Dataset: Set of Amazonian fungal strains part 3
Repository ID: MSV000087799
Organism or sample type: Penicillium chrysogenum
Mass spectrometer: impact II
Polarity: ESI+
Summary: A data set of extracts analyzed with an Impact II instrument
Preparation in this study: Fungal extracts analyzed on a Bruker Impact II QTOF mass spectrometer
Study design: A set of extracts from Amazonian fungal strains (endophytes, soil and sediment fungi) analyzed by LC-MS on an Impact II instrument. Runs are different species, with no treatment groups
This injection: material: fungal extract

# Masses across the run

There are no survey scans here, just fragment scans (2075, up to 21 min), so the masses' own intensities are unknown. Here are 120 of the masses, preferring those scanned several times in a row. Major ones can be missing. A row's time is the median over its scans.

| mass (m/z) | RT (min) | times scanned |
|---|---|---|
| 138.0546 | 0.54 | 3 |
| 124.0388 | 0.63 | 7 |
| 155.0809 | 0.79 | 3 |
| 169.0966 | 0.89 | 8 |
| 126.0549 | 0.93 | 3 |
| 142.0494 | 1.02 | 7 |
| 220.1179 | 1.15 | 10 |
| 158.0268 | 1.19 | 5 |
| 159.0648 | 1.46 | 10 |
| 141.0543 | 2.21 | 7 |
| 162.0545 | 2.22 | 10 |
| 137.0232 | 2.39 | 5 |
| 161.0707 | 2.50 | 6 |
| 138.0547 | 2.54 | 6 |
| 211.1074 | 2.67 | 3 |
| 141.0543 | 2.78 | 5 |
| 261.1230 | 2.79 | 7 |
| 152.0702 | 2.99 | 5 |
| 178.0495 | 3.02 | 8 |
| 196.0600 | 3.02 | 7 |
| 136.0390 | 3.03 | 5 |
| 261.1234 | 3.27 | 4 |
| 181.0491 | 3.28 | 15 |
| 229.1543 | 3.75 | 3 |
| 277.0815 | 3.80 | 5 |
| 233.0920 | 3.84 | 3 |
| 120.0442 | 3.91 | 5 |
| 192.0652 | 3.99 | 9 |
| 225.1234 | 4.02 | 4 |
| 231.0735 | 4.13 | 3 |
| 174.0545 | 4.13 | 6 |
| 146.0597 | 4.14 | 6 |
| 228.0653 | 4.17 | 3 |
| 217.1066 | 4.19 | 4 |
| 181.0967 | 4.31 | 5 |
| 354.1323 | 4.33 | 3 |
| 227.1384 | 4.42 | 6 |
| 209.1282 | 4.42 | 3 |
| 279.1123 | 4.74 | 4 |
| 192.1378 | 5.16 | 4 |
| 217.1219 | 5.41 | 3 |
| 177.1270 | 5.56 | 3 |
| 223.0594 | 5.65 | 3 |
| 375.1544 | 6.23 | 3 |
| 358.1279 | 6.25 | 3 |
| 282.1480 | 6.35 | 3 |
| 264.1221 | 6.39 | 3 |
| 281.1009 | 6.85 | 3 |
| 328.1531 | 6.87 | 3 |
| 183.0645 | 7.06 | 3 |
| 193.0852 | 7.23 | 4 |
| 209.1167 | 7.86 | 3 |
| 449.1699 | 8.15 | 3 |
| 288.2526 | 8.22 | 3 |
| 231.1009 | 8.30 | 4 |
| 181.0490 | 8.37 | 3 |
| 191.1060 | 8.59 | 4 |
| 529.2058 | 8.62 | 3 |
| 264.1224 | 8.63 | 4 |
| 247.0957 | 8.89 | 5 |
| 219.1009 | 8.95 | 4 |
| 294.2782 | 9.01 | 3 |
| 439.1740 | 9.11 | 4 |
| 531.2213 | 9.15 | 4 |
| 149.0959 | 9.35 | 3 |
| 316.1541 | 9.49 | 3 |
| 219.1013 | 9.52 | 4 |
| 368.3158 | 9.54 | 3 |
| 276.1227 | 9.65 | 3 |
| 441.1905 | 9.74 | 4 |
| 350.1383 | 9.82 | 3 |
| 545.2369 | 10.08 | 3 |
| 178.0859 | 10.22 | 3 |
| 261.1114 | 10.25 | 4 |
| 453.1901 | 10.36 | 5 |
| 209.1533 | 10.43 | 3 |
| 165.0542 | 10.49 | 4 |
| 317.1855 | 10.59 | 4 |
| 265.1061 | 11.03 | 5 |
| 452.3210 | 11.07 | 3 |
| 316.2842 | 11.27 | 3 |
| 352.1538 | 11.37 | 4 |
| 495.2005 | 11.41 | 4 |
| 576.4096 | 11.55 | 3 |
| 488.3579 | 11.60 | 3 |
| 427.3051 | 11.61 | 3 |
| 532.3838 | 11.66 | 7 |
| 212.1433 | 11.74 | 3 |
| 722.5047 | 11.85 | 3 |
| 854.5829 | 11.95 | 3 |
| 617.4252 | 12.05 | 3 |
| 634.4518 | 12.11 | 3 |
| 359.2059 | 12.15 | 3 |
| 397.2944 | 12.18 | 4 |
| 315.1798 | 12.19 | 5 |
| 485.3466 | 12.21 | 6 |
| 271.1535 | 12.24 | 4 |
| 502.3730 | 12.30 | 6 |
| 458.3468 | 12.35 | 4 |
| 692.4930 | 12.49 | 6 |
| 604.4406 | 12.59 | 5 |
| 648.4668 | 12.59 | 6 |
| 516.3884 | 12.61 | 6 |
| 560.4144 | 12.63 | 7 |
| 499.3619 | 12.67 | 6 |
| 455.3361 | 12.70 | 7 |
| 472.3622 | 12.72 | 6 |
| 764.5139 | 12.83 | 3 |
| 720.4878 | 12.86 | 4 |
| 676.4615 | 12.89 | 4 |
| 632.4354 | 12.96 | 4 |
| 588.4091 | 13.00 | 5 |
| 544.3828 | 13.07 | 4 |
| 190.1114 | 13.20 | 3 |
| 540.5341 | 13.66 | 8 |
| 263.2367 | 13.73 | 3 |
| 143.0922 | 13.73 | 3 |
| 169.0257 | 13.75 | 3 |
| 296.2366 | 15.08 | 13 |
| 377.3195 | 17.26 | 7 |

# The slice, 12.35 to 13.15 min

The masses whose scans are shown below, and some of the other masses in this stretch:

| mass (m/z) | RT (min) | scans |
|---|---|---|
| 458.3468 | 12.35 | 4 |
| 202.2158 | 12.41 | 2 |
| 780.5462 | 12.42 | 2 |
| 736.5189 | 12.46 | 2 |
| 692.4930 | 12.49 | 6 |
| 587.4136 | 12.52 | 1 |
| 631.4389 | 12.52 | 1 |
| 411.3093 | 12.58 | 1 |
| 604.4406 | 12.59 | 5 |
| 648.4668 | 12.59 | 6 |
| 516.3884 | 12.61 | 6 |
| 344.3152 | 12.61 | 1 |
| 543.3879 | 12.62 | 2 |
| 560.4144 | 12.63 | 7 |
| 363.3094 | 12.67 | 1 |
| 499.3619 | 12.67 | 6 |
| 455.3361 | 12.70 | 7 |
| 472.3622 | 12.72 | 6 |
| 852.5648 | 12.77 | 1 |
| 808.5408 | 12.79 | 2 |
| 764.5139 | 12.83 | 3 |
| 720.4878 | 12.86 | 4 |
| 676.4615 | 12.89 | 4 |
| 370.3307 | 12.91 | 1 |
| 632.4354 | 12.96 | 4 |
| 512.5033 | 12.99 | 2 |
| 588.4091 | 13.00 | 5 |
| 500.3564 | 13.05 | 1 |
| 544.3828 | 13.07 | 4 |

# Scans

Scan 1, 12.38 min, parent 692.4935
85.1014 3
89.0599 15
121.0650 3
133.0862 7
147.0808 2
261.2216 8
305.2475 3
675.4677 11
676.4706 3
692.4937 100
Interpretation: C36H70NO11+; most likely C36H66O11 as [M+NH4]+. No structure assigned.
Chance of each structure for C36H66O11 [M+NH4]+:
CCCCCCCCCCc1ccc(OCCOCCOCCOCCOCCOCCOCCOCCOCCOCCO)cc1 (in silico) (0.11)
CCCCCCCCCCc1ccccc1OCCOCCOCCOCCOCCOCCOCCOCCOCCOCCO (0.03)
none of these (0.86)
Fragment ions:
692.4937 = C36H70NO11+ precursor
675.4677 = C36H67O11+
305.2475 = C20H33O2+
261.2216 = C18H29O+
147.0808 = C10H11O+
133.0862 = C6H13O3+
121.0650 = C8H9O+
89.0599 = C4H9O2+
85.1014 = C6H13+

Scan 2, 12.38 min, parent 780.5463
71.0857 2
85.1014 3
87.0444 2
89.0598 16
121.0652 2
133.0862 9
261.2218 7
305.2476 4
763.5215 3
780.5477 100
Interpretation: C40H78NO13+; most likely C40H74O13 as [M+NH4]+. No structure assigned.
Chance of each structure for C40H74O13 [M+NH4]+:
CCCCCCCCCCc1ccc(OCCOCCOCCOCCOCCOCCOCCOCCOCCOCCOCCOCCO)cc1 (in silico) (0.13)
none of these (0.87)
Fragment ions:
780.5477 = C40H78NO13+ precursor
763.5215 = C40H75O13+
305.2476 = C20H33O2+
261.2218 = C18H29O+
133.0862 = C6H13O3+
121.0652 = C8H9O+
89.0598 = C4H9O2+
87.0444 = C4H7O2+
85.1014 = C6H13+
71.0857 = C5H11+

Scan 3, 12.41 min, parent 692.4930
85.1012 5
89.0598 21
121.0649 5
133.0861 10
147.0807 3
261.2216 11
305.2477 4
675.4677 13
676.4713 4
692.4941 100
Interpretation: C36H70NO11+; most likely C36H66O11 as [M+NH4]+. No structure assigned.
Chance of each structure for C36H66O11 [M+NH4]+:
CCCCCCCCCCc1ccc(OCCOCCOCCOCCOCCOCCOCCOCCOCCOCCO)cc1 (in silico) (0.11)
CCCCCCCCCCc1ccccc1OCCOCCOCCOCCOCCOCCOCCOCCOCCOCCO (0.03)
none of these (0.86)
Fragment ions:
692.4941 = C36H70NO11+ precursor
675.4677 = C36H67O11+
305.2477 = C20H33O2+
261.2216 = C18H29O+
147.0807 = C10H11O+
133.0861 = C6H13O3+
121.0649 = C8H9O+
89.0598 = C4H9O2+
85.1012 = C6H13+

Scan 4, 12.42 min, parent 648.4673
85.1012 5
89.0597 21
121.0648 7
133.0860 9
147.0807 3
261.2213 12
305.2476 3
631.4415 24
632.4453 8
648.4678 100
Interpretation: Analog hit: Nonoxynol-9 | CCCCCCCCCc1ccc(OCCOCCOCCOCCOCCOCCOCCOCCOCCO)cc1 | [M+NH4]+ | delta +14.0157 | +CH2. So [M+NH4]+ of C34H62O10. The formula is firmer than the structure.
Fragment ions:
648.4678 = C34H66NO10+ precursor
631.4415 = C34H63O10+
305.2476 = C20H33O2+
261.2213 = C18H29O+
147.0807 = C10H11O+
121.0648 = C8H9O+
85.1012 = C6H13+

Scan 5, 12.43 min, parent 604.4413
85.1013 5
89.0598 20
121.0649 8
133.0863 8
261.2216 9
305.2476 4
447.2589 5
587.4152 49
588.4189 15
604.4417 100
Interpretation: C32H62NO9+; most likely C32H58O9 as [M+NH4]+. No structure assigned.
Chance of each structure for C32H58O9 [M+NH4]+:
CCCCCCCCCCc1ccc(OCCOCCOCCOCCOCCOCCOCCOCCO)cc1 (in silico) (0.10)
none of these (0.90)
Fragment ions:
604.4417 = C32H62NO9+ precursor
587.4152 = C32H59O9+
447.2589 = C22H39O9+
305.2476 = C20H33O2+
261.2216 = C18H29O+
121.0649 = C8H9O+
85.1013 = C6H13+

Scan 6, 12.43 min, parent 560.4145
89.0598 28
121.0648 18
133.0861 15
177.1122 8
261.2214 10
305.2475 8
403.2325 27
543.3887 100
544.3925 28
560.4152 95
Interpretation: C30H58NO8+; most likely C30H54O8 as [M+NH4]+. No structure assigned.
Fragment ions:
560.4152 = C30H58NO8+ precursor
543.3887 = C30H55O8+
403.2325 = C20H35O8+
305.2475 = C20H33O2+
261.2214 = C18H29O+
121.0648 = C8H9O+

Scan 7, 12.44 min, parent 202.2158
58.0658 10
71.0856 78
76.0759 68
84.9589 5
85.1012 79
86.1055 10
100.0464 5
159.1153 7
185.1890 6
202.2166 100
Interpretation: C12H28NO+; most likely C12H27NO as [M+H]+. No structure assigned.
Fragment ions:
202.2166 = C12H28NO+ precursor
85.1012 = C6H13+
76.0759 = C3H10NO+
71.0856 = C5H11+
58.0658 = C3H8N+

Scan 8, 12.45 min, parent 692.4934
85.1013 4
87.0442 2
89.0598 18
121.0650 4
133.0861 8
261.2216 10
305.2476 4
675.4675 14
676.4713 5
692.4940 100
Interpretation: C36H70NO11+; most likely C36H66O11 as [M+NH4]+. No structure assigned. Likely class: Phenol ethers.
Chance of each structure for C36H66O11 [M+NH4]+:
CCCCCCCCCCc1ccc(OCCOCCOCCOCCOCCOCCOCCOCCOCCOCCO)cc1 (in silico) (0.11)
CCCCCCCCCCc1ccccc1OCCOCCOCCOCCOCCOCCOCCOCCOCCOCCO (0.07)
none of these (0.82)
Fragment ions:
692.4940 = C36H70NO11+ precursor
675.4675 = C36H67O11+
305.2476 = C20H33O2+
261.2216 = C18H29O+
133.0861 = C6H13O3+
121.0650 = C8H9O+
89.0598 = C4H9O2+
87.0442 = C4H7O2+
85.1013 = C6H13+

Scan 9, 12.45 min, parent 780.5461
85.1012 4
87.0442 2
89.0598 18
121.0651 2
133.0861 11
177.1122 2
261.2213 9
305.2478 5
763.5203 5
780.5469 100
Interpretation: C40H78NO13+; most likely C40H74O13 as [M+NH4]+. No structure assigned.
Chance of each structure for C40H74O13 [M+NH4]+:
CCCCCCCCCCc1ccc(OCCOCCOCCOCCOCCOCCOCCOCCOCCOCCOCCOCCO)cc1 (in silico) (0.13)
none of these (0.87)
Fragment ions:
780.5469 = C40H78NO13+ precursor
763.5203 = C40H75O13+
305.2478 = C20H33O2+
261.2213 = C18H29O+
177.1122 = C8H17O4+
133.0861 = C6H13O3+
121.0651 = C8H9O+
89.0598 = C4H9O2+
87.0442 = C4H7O2+
85.1012 = C6H13+

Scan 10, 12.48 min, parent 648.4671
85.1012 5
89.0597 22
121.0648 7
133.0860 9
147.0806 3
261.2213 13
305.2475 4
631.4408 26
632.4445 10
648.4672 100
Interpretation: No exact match. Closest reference: Nonoxynol-9, CCCCCCCCCc1ccc(OCCOCCOCCOCCOCCOCCOCCOCCOCCO)cc1 ([M+NH4]+ 634.4525), shifted by +14.0157 (+CH2). So [M+NH4]+ of C34H62O10. The scaffold is a hypothesis.
Fragment ions:
648.4672 = C34H66NO10+ precursor
631.4408 = C34H63O10+
305.2475 = C20H33O2+
261.2213 = C18H29O+
147.0806 = C10H11O+
121.0648 = C8H9O+
85.1012 = C6H13+

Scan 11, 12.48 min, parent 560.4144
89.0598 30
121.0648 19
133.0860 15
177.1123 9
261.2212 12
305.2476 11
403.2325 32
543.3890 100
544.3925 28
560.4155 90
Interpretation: C30H58NO8+; most likely C30H54O8 as [M+NH4]+. No structure assigned.
Fragment ions:
560.4155 = C30H58NO8+ precursor
543.3890 = C30H55O8+
403.2325 = C20H35O8+
305.2476 = C20H33O2+
261.2212 = C18H29O+
121.0648 = C8H9O+

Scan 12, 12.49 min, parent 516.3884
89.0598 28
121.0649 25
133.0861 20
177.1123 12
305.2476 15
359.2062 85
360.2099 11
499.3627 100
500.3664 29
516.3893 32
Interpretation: C28H54NO7+; most likely C28H50O7 as [M+NH4]+. No structure assigned.
Chance of each structure for C28H50O7 [M+NH4]+:
CCCCCCCCCCc1ccc(OCCOCCOCCOCCOCCOCCO)cc1 (0.20)
none of these (0.80)
Fragment ions:
516.3893 = C28H54NO7+ precursor
499.3627 = C28H51O7+
359.2062 = C18H31O7+
121.0649 = C8H9O+

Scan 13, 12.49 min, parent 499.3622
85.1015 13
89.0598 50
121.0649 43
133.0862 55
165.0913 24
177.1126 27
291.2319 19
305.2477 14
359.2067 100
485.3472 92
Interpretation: Comes out with scan 12, and the two masses fit one molecule, C28H50O7, as [M+NH4]+ there and [M+H]+ here. That would make the ion C28H51O7+.
Chance of each structure for C28H50O7 [M+H]+:
CCCCCCCCCCc1ccc(OCCOCCOCCOCCOCCOCCO)cc1 (0.43)
none of these (0.57)
Fragment ions:
485.3472 = C27H49O7+
359.2067 = C18H31O7+
305.2477 = C20H33O2+
291.2319 = C19H31O2+
165.0913 = C10H13O2+
121.0649 = C8H9O+
85.1015 = C6H13+

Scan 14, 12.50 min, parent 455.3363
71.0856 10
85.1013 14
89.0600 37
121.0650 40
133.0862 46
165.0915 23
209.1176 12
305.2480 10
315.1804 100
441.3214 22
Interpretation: C26H47O6+; most likely C26H46O6 as [M+H]+. No structure assigned.
Fragment ions:
441.3214 = C25H45O6+
315.1804 = C16H27O6+
305.2480 = C20H33O2+
209.1176 = C12H17O3+
165.0915 = C10H13O2+
121.0650 = C8H9O+
85.1013 = C6H13+
71.0856 = C5H11+

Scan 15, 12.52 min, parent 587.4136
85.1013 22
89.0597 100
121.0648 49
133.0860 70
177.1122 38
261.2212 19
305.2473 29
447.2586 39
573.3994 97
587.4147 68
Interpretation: Appears at about the same time as scan 5, and the two masses fit one molecule, C32H58O9, as [M+NH4]+ there and [M+H]+ here. The ion is then C32H59O9+.
Chance of each structure for C32H58O9 [M+H]+:
CCCCCCCCCCc1ccc(OCCOCCOCCOCCOCCOCCOCCOCCO)cc1 (in silico) (0.13)
none of these (0.87)
Fragment ions:
587.4147 = C32H59O9+ precursor
573.3994 = C31H57O9+
447.2586 = C22H39O9+
305.2473 = C20H33O2+
261.2212 = C18H29O+
121.0648 = C8H9O+
85.1013 = C6H13+

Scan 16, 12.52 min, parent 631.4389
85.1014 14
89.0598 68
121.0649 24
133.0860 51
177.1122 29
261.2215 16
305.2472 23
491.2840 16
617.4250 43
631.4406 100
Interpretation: Appears at about the same time as scan 4, and together they fit one molecule, C34H62O10, as [M+NH4]+ there and [M+H]+ here. So this ion is probably C34H63O10+.
Chance of each structure for C34H62O10 [M+H]+:
CCCCCCCCCCc1ccc(OCCOCCOCCOCCOCCOCCOCCOCCOCCO)cc1 (in silico) (0.10)
none of these (0.90)
Fragment ions:
631.4406 = C34H63O10+ precursor
617.4250 = C33H61O10+
491.2840 = C24H43O10+
305.2472 = C20H33O2+
261.2215 = C18H29O+
121.0649 = C8H9O+
85.1014 = C6H13+

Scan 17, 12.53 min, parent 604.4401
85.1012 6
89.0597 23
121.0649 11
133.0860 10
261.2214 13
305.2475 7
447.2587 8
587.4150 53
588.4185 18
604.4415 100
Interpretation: C32H62NO9+; most likely C32H58O9 as [M+NH4]+. No structure assigned.
Chance of each structure for C32H58O9 [M+NH4]+:
CCCCCCCCCCc1ccc(OCCOCCOCCOCCOCCOCCOCCOCCO)cc1 (in silico) (0.10)
none of these (0.90)
Fragment ions:
604.4415 = C32H62NO9+ precursor
587.4150 = C32H59O9+
447.2587 = C22H39O9+
305.2475 = C20H33O2+
261.2214 = C18H29O+
121.0649 = C8H9O+
85.1012 = C6H13+

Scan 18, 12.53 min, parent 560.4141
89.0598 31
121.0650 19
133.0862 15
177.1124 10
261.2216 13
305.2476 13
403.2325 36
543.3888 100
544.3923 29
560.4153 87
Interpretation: C30H58NO8+; most likely C30H54O8 as [M+NH4]+. No structure assigned.
Fragment ions:
560.4153 = C30H58NO8+ precursor
543.3888 = C30H55O8+
403.2325 = C20H35O8+
305.2476 = C20H33O2+
261.2216 = C18H29O+
121.0650 = C8H9O+

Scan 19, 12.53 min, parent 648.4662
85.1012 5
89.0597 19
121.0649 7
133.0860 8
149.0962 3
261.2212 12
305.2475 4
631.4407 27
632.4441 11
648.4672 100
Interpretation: Level 3: related to the [M+NH4]+ ion of Nonoxynol-9, CCCCCCCCCc1ccc(OCCOCCOCCOCCOCCOCCOCCOCCOCCO)cc1, with +CH2 (+14.0157 Da). So [M+NH4]+ of C34H62O10. The link is tentative.
Fragment ions:
648.4672 = C34H66NO10+ precursor
631.4407 = C34H63O10+
305.2475 = C20H33O2+
261.2212 = C18H29O+
149.0962 = C10H13O+
121.0649 = C8H9O+
85.1012 = C6H13+

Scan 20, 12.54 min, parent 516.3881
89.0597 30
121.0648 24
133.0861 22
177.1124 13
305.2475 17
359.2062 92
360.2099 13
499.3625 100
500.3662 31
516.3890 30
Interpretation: C28H54NO7+; most likely C28H50O7 as [M+NH4]+. No structure assigned.
Chance of each structure for C28H50O7 [M+NH4]+:
CCCCCCCCCCc1ccc(OCCOCCOCCOCCOCCOCCO)cc1 (0.20)
none of these (0.80)
Fragment ions:
516.3890 = C28H54NO7+ precursor
499.3625 = C28H51O7+
359.2062 = C18H31O7+
121.0648 = C8H9O+

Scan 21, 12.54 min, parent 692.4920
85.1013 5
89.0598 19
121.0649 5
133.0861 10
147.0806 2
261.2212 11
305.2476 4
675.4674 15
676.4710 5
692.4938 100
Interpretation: C36H70NO11+; most likely C36H66O11 as [M+NH4]+. No structure assigned.
Chance of each structure for C36H66O11 [M+NH4]+:
CCCCCCCCCCc1ccc(OCCOCCOCCOCCOCCOCCOCCOCCOCCOCCO)cc1 (in silico) (0.11)
CCCCCCCCCCc1ccccc1OCCOCCOCCOCCOCCOCCOCCOCCOCCOCCO (0.03)
none of these (0.86)
Fragment ions:
692.4938 = C36H70NO11+ precursor
675.4674 = C36H67O11+
305.2476 = C20H33O2+
261.2212 = C18H29O+
147.0806 = C10H11O+
133.0861 = C6H13O3+
121.0649 = C8H9O+
89.0598 = C4H9O2+
85.1013 = C6H13+

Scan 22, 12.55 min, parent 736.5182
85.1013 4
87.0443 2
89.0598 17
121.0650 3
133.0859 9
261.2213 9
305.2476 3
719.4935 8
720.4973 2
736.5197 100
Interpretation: C38H74NO12+; most likely C38H70O12 as [M+NH4]+. No structure assigned. Likely class: Phenol ethers.
Chance of each structure for C38H70O12 [M+NH4]+:
CCCCCCCCCCc1ccc(OCCOCCOCCOCCOCCOCCOCCOCCOCCOCCOCCO)cc1 (in silico) (0.12)
none of these (0.88)
Fragment ions:
736.5197 = C38H74NO12+ precursor
719.4935 = C38H71O12+
305.2476 = C20H33O2+
261.2213 = C18H29O+
133.0859 = C6H13O3+
121.0650 = C8H9O+
89.0598 = C4H9O2+
87.0443 = C4H7O2+
85.1013 = C6H13+

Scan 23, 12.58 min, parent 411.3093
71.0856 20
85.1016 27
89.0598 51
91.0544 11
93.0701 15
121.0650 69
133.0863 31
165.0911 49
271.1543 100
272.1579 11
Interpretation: C24H43O5+; most likely C24H42O5 as [M+H]+. No structure assigned.
Fragment ions:
271.1543 = C14H23O5+
165.0911 = C10H13O2+
121.0650 = C8H9O+
93.0701 = C7H9+
91.0544 = C7H7+
85.1016 = C6H13+
71.0856 = C5H11+

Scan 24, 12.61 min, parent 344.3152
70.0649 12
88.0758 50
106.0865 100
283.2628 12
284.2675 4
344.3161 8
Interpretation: [M+H]+ of C20H41NO3; probably N,N-bis(2-hydroxyethyl)hexadecanamide, CCCCCCCCCCCCCCCC(=O)N(CCO)CCO or a near isomer. Likely class: Fatty Acyls.
Fragment ions:
344.3161 = C20H42NO3+ precursor
283.2628 = C18H35O2+
106.0865 = C4H12NO2+
88.0758 = C4H10NO+
70.0649 = C4H8N+

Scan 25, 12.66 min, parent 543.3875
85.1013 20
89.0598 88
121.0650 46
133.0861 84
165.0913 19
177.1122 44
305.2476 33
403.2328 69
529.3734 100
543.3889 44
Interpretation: This mass peaks at the same time as that of scan 6, and the two masses fit one molecule, C30H54O8, as [M+NH4]+ there and [M+H]+ here. That would make the ion C30H55O8+.
Chance of each structure for C30H54O8 [M+H]+:
CCCCCCCCCCc1ccc(OCCOCCOCCOCCOCCOCCOCCO)cc1 (in silico) (0.11)
none of these (0.89)
Fragment ions:
543.3889 = C30H55O8+ precursor
529.3734 = C29H53O8+
403.2328 = C20H35O8+
305.2476 = C20H33O2+
165.0913 = C10H13O2+
121.0650 = C8H9O+
85.1013 = C6H13+

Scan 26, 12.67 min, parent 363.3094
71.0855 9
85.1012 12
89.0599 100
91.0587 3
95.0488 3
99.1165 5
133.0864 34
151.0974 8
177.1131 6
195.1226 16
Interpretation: [M+H]+ of C20H42O5; a weak lead is 3,6,9,12-Tetraoxatetracosan-1-ol, CCCCCCCCCCCCOCCOCCOCCOCCO or something close to it. Likely class: Organooxygen compounds.
Fragment ions:
195.1226 = C8H19O5+
151.0974 = C6H15O4+
99.1165 = C7H15+
85.1012 = C6H13+
71.0855 = C5H11+

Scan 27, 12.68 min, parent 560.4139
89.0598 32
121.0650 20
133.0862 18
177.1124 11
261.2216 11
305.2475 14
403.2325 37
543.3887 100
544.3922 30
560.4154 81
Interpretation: C30H58NO8+; most likely C30H54O8 as [M+NH4]+. No structure assigned.
Fragment ions:
560.4154 = C30H58NO8+ precursor
543.3887 = C30H55O8+
403.2325 = C20H35O8+
305.2475 = C20H33O2+
261.2216 = C18H29O+
121.0650 = C8H9O+

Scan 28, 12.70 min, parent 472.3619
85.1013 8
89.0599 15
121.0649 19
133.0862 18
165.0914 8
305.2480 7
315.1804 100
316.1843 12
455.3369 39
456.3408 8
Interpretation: Elutes with scan 14, and together they fit one molecule, C26H46O6, as [M+H]+ there and [M+NH4]+ here. The ion is then C26H50NO6+.
Fragment ions:
455.3369 = C26H47O6+
315.1804 = C16H27O6+
165.0914 = C10H13O2+
121.0649 = C8H9O+
85.1013 = C6H13+

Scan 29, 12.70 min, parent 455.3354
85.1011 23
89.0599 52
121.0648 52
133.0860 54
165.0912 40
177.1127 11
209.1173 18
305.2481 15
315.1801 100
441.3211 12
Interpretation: C26H47O6+; most likely C26H46O6 as [M+H]+. No structure assigned.
Fragment ions:
441.3211 = C25H45O6+
315.1801 = C16H27O6+
305.2481 = C20H33O2+
209.1173 = C12H17O3+
165.0912 = C10H13O2+
121.0648 = C8H9O+
85.1011 = C6H13+

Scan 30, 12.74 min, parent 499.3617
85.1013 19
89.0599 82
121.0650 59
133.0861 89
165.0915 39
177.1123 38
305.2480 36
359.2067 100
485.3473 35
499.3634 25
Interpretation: This mass peaks at the same time as that of scan 12, and the two masses fit one molecule, C28H50O7, as [M+NH4]+ there and [M+H]+ here. That would make the ion C28H51O7+.
Chance of each structure for C28H50O7 [M+H]+:
CCCCCCCCCCc1ccc(OCCOCCOCCOCCOCCOCCO)cc1 (0.43)
none of these (0.57)
Fragment ions:
499.3634 = C28H51O7+ precursor
485.3473 = C27H49O7+
359.2067 = C18H31O7+
305.2480 = C20H33O2+
165.0915 = C10H13O2+
121.0650 = C8H9O+
85.1013 = C6H13+

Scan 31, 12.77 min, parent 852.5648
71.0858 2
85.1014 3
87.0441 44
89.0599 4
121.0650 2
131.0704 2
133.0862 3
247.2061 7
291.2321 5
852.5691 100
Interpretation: C43H82NO15+; most likely C43H78O15 as [M+NH4]+. No structure assigned.
Chance of each structure for C43H78O15 [M+NH4]+:
CCCCCCCCCc1ccc(OCCOCCOCCOCCOCCOCCOCCOCCOCCOCCOCCOCCOCCOC(C)=O)cc1 (in silico) (0.19)
CCCCCCCCCc1ccc(OCCOCCOCCOCCOCCOCCOCCOCCOCCOCCOCCOCCOCCC(=O)OC)cc1 (0.03)
none of these (0.78)
Fragment ions:
852.5691 = C43H82NO15+ precursor
291.2321 = C19H31O2+
247.2061 = C17H27O+
133.0862 = C6H13O3+
131.0704 = C6H11O3+
121.0650 = C8H9O+
89.0599 = C4H9O2+
87.0441 = C4H7O2+
85.1014 = C6H13+
71.0858 = C5H11+

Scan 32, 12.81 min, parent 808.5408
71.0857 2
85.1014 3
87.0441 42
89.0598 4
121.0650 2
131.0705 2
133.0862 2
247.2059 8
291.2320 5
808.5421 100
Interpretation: [M+NH4]+ of C41H74O14, probably CCCCCCCCCc1ccc(OCCOCCOCCOCCOCCOCCOCCOCCOCCOCCOCCOCCOC(C)=O)cc1. Likely class: Phenol ethers.
Chance of each structure for C41H74O14 [M+NH4]+:
CCCCCCCCCc1ccc(OCCOCCOCCOCCOCCOCCOCCOCCOCCOCCOCCOCCOC(C)=O)cc1 (0.74)
none of these (0.26)
Fragment ions:
808.5421 = C41H78NO14+ precursor
291.2320 = C19H31O2+
247.2059 = C17H27O+
133.0862 = C6H13O3+
131.0705 = C6H11O3+
121.0650 = C8H9O+
89.0598 = C4H9O2+
87.0441 = C4H7O2+
85.1014 = C6H13+
71.0857 = C5H11+

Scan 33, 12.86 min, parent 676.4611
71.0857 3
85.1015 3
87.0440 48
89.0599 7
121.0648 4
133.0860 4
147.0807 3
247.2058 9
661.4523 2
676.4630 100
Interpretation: [M+NH4]+ of C35H62O11; best candidate, uncertain: CCCCCCCCCc1ccc(OCCOCCOCCOCCOCCOCCOCCOCCOCCOC(C)=O)cc1. Likely class: Phenol ethers.
Chance of each structure for C35H62O11 [M+NH4]+:
CCCCCCCCCc1ccc(OCCOCCOCCOCCOCCOCCOCCOCCOCCOC(C)=O)cc1 (0.63)
none of these (0.37)
Fragment ions:
676.4630 = C35H66NO11+ precursor
247.2058 = C17H27O+
147.0807 = C10H11O+
133.0860 = C6H13O3+
121.0648 = C8H9O+
89.0599 = C4H9O2+
87.0440 = C4H7O2+
85.1015 = C6H13+
71.0857 = C5H11+

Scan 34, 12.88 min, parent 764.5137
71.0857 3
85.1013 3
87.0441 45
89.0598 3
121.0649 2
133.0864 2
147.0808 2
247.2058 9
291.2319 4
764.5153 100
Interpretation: [M+NH4]+ of C39H70O13; best candidate, uncertain: CCCCCCCCCc1ccc(OCCOCCOCCOCCOCCOCCOCCOCCOCCOCCOCCOC(C)=O)cc1. Likely class: Phenol ethers.
Chance of each structure for C39H70O13 [M+NH4]+:
CCCCCCCCCc1ccc(OCCOCCOCCOCCOCCOCCOCCOCCOCCOCCOCCOC(C)=O)cc1 (0.66)
none of these (0.34)
Fragment ions:
764.5153 = C39H74NO13+ precursor
291.2319 = C19H31O2+
247.2058 = C17H27O+
147.0808 = C10H11O+
133.0864 = C6H13O3+
121.0649 = C8H9O+
89.0598 = C4H9O2+
87.0441 = C4H7O2+
85.1013 = C6H13+
71.0857 = C5H11+

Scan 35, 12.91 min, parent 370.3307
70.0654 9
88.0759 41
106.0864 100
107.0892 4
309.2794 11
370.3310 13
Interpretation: Tentative: FA 18:1 amide of diethanolamine (C22H43NO3, [M+H]+). The chain is known only by its carbons and double bonds. Belongs to N-acyl amide.
Fragment ions:
370.3310 = C22H44NO3+ precursor
309.2794 = C20H37O2+
106.0864 = C4H12NO2+
88.0759 = C4H10NO+
70.0654 = C4H8N+

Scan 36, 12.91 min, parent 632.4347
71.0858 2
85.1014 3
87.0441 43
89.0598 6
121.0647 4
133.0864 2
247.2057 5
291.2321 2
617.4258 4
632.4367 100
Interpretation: [M+NH4]+ of C33H58O10; best candidate, uncertain: CCCCCCCCCc1ccc(OCCOCCOCCOCCOCCOCCOCCOCCOC(C)=O)cc1. Likely class: Phenol ethers.
Chance of each structure for C33H58O10 [M+NH4]+:
CCCCCCCCCc1ccc(OCCOCCOCCOCCOCCOCCOCCOCCOC(C)=O)cc1 (0.62)
CCCCCCCCCc1ccc(OCCOCCOCCOCCOCCOCCOCCOCCOCC=O)cc1 (0.05)
none of these (0.33)
Fragment ions:
632.4367 = C33H62NO10+ precursor
291.2321 = C19H31O2+
247.2057 = C17H27O+
133.0864 = C6H13O3+
121.0647 = C8H9O+
89.0598 = C4H9O2+
87.0441 = C4H7O2+
85.1014 = C6H13+
71.0858 = C5H11+

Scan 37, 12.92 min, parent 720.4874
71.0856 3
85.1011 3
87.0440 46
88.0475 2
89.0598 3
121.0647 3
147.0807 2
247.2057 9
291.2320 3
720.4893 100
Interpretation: [M+NH4]+ of C37H66O12, probably CCCCCCCCCc1ccc(OCCOCCOCCOCCOCCOCCOCCOCCOCCOCCOC(C)=O)cc1.
Chance of each structure for C37H66O12 [M+NH4]+:
CCCCCCCCCc1ccc(OCCOCCOCCOCCOCCOCCOCCOCCOCCOCCOC(C)=O)cc1 (0.74)
none of these (0.26)
Fragment ions:
720.4893 = C37H70NO12+ precursor
291.2320 = C19H31O2+
247.2057 = C17H27O+
147.0807 = C10H11O+
121.0647 = C8H9O+
89.0598 = C4H9O2+
87.0440 = C4H7O2+
85.1011 = C6H13+
71.0856 = C5H11+

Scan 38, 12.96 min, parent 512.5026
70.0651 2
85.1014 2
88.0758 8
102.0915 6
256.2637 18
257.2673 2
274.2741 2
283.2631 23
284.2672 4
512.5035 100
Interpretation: Composition C32H66NO3+; not identified further. This scan alone may not settle the call.
Fragment ions:
512.5035 = C32H66NO3+ precursor
283.2631 = C18H35O2+
274.2741 = C16H36NO2+
256.2637 = C16H34NO+
102.0915 = C5H12NO+
88.0758 = C4H10NO+
85.1014 = C6H13+
70.0651 = C4H8N+

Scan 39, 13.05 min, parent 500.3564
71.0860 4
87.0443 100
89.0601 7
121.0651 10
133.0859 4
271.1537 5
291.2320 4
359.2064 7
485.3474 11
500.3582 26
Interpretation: Best ion formula, uncertain: C27H50NO7+.
Chance of each structure for C27H46O7 [M+NH4]+:
CCCCCCCCCc1ccc(OCCOCCOCCOCCOCCOC(C)=O)cc1 (0.23)
none of these (0.77)
Fragment ions:
500.3582 = C27H50NO7+ precursor
359.2064 = C18H31O7+
291.2320 = C19H31O2+
271.1537 = C14H23O5+
121.0651 = C8H9O+
87.0443 = C4H7O2+

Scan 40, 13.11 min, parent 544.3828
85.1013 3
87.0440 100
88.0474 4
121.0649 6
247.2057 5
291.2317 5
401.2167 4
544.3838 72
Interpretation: [M+NH4]+ of C29H50O8; best candidate, uncertain: CCCCCCCCCc1ccc(OCCOCCOCCOCCOCCOCCOC(C)=O)cc1. Likely class: Phenol ethers.
Chance of each structure for C29H50O8 [M+NH4]+:
CCCCCCCCCc1ccc(OCCOCCOCCOCCOCCOCCOC(C)=O)cc1 (0.68)
CCCCCCCCCc1ccc(OCCOCCOCCOCCOCCOCCOCC=O)cc1 (0.03)
none of these (0.29)
Fragment ions:
544.3838 = C29H54NO8+ precursor
291.2317 = C19H31O2+
247.2057 = C17H27O+
121.0649 = C8H9O+
87.0440 = C4H7O2+

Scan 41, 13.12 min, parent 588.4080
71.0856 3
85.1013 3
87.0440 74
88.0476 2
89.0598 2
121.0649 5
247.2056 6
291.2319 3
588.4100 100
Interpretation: [M+NH4]+ of C31H54O9; best candidate, uncertain: CCCCCCCCCc1ccc(OCCOCCOCCOCCOCCOCCOCCOC(C)=O)cc1. Likely class: Phenol ethers.
Chance of each structure for C31H54O9 [M+NH4]+:
CCCCCCCCCc1ccc(OCCOCCOCCOCCOCCOCCOCCOC(C)=O)cc1 (0.62)
CCCCCCCCCc1ccc(OCCOCCOCCOCCOCCOCCOCCOCC=O)cc1 (0.04)
CCCCCCCCCc1ccc(OCCOCCOCCOCCOCCOCCOCCCC(=O)O)cc1 (0.04)
none of these (0.30)
Fragment ions:
588.4100 = C31H58NO9+ precursor
291.2319 = C19H31O2+
247.2056 = C17H27O+
121.0649 = C8H9O+
87.0440 = C4H7O2+
85.1013 = C6H13+

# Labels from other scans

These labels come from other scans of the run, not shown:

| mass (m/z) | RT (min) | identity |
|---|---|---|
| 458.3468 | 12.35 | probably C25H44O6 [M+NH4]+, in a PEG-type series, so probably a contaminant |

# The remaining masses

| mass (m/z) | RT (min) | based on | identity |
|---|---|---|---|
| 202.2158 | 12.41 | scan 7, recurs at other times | probably C12H27NO [M+H]+ (perhaps background, or a peak's tail) |
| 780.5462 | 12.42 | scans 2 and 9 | probably C40H74O13 [M+NH4]+, in a PEG-type series, so probably a contaminant |
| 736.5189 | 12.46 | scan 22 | probably C38H70O12 [M+NH4]+, in a PEG-type series, so probably a contaminant |
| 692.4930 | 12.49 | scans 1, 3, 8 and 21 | probably C36H66O11 [M+NH4]+, in a PEG-type series, so probably a contaminant |
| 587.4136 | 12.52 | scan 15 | probably C32H58O9 [M+H]+, in a PEG-type series, so probably a contaminant |
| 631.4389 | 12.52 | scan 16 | probably C34H62O10 [M+H]+, in a PEG-type series, so probably a contaminant |
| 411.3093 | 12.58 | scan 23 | probably C24H42O5 [M+H]+, in a PEG-type series, so probably a contaminant |
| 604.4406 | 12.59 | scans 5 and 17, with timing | probably [M+NH4]+ of the molecule that gives 587.4136 (C32H58O9), in a PEG-type series, so probably a contaminant |
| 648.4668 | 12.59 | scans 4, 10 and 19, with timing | probably [M+NH4]+ of the molecule that gives 631.4389 (C34H62O10), in a PEG-type series, so probably a contaminant |
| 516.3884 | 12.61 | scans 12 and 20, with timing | probably [M+NH4]+ of the molecule that gives 499.3619 (C28H50O7), in a PEG-type series, so probably a contaminant |
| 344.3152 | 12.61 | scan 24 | likely N,N-bis(2-hydroxyethyl)hexadecanamide or an isomer, C20H41NO3 [M+H]+, usually a lab contaminant |
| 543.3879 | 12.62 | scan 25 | probably C30H54O8 [M+H]+, in a PEG-type series, so probably a contaminant |
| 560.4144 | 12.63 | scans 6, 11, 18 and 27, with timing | probably [M+NH4]+ of the molecule that gives 543.3879 (C30H54O8), in a PEG-type series, so probably a contaminant |
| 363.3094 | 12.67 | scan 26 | tentatively 3,6,9,12-Tetraoxatetracosan-1-ol or an isomer, C20H42O5 [M+H]+, usually a lab contaminant |
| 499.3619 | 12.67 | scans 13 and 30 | probably C28H50O7 [M+H]+, in a PEG-type series, so probably a contaminant |
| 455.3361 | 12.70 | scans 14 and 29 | probably C26H46O6 [M+H]+, in a PEG-type series, so probably a contaminant |
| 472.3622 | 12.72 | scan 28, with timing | probably [M+NH4]+ of the molecule that gives 455.3361 (C26H46O6), in a PEG-type series, so probably a contaminant |
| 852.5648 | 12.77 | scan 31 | probably C43H78O15 [M+NH4]+, in a PEG-type series, so probably a contaminant |
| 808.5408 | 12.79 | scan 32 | likely CCCCCCCCCc1ccc(OCCOCCOCCOCCOCCOCCOCCOCCOCCOCCOCCOCCOC(C)=O)cc1, C41H74O14 [M+NH4]+, usually a lab contaminant |
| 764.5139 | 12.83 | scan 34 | tentatively CCCCCCCCCc1ccc(OCCOCCOCCOCCOCCOCCOCCOCCOCCOCCOCCOC(C)=O)cc1, C39H70O13 [M+NH4]+, usually a lab contaminant |
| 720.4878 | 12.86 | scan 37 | likely CCCCCCCCCc1ccc(OCCOCCOCCOCCOCCOCCOCCOCCOCCOCCOC(C)=O)cc1, C37H66O12 [M+NH4]+, usually a lab contaminant |
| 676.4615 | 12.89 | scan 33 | tentatively CCCCCCCCCc1ccc(OCCOCCOCCOCCOCCOCCOCCOCCOCCOC(C)=O)cc1, C35H62O11 [M+NH4]+, usually a lab contaminant |
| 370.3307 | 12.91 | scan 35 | tentatively FA 18:1 amide of diethanolamine or an isomer, C22H43NO3 [M+H]+, usually a lab contaminant |
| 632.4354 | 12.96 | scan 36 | tentatively CCCCCCCCCc1ccc(OCCOCCOCCOCCOCCOCCOCCOCCOC(C)=O)cc1, C33H58O10 [M+NH4]+, usually a lab contaminant |
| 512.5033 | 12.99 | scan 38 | probably C32H66NO3+ |
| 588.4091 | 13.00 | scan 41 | tentatively CCCCCCCCCc1ccc(OCCOCCOCCOCCOCCOCCOCCOC(C)=O)cc1, C31H54O9 [M+NH4]+, usually a lab contaminant |
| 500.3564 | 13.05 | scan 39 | tentatively C27H50NO7+, in a PEG-type series, so probably a contaminant |
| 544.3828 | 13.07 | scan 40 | tentatively CCCCCCCCCc1ccc(OCCOCCOCCOCCOCCOCCOC(C)=O)cc1, C29H50O8 [M+NH4]+, usually a lab contaminant |

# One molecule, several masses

- At 12.52 min, 2 masses probably come from one molecule, C32H58O9, in a PEG-type series, so probably a contaminant: 587.4136 [M+H]+ and 604.4406 [M+NH4]+.
- At 12.52 min, 2 masses probably come from one molecule, C34H62O10, in a PEG-type series, so probably a contaminant: 631.4389 [M+H]+ and 648.4668 [M+NH4]+.
- At 12.62 min, 2 masses probably come from one molecule, C30H54O8, in a PEG-type series, so probably a contaminant: 543.3879 [M+H]+ and 560.4144 [M+NH4]+.
- At 12.67 min, 2 masses probably come from one molecule, C28H50O7, in a PEG-type series, so probably a contaminant: 499.3619 [M+H]+ and 516.3884 [M+NH4]+.
- At 12.70 min, 2 masses probably come from one molecule, C26H46O6, in a PEG-type series, so probably a contaminant: 455.3361 [M+H]+ and 472.3622 [M+NH4]+.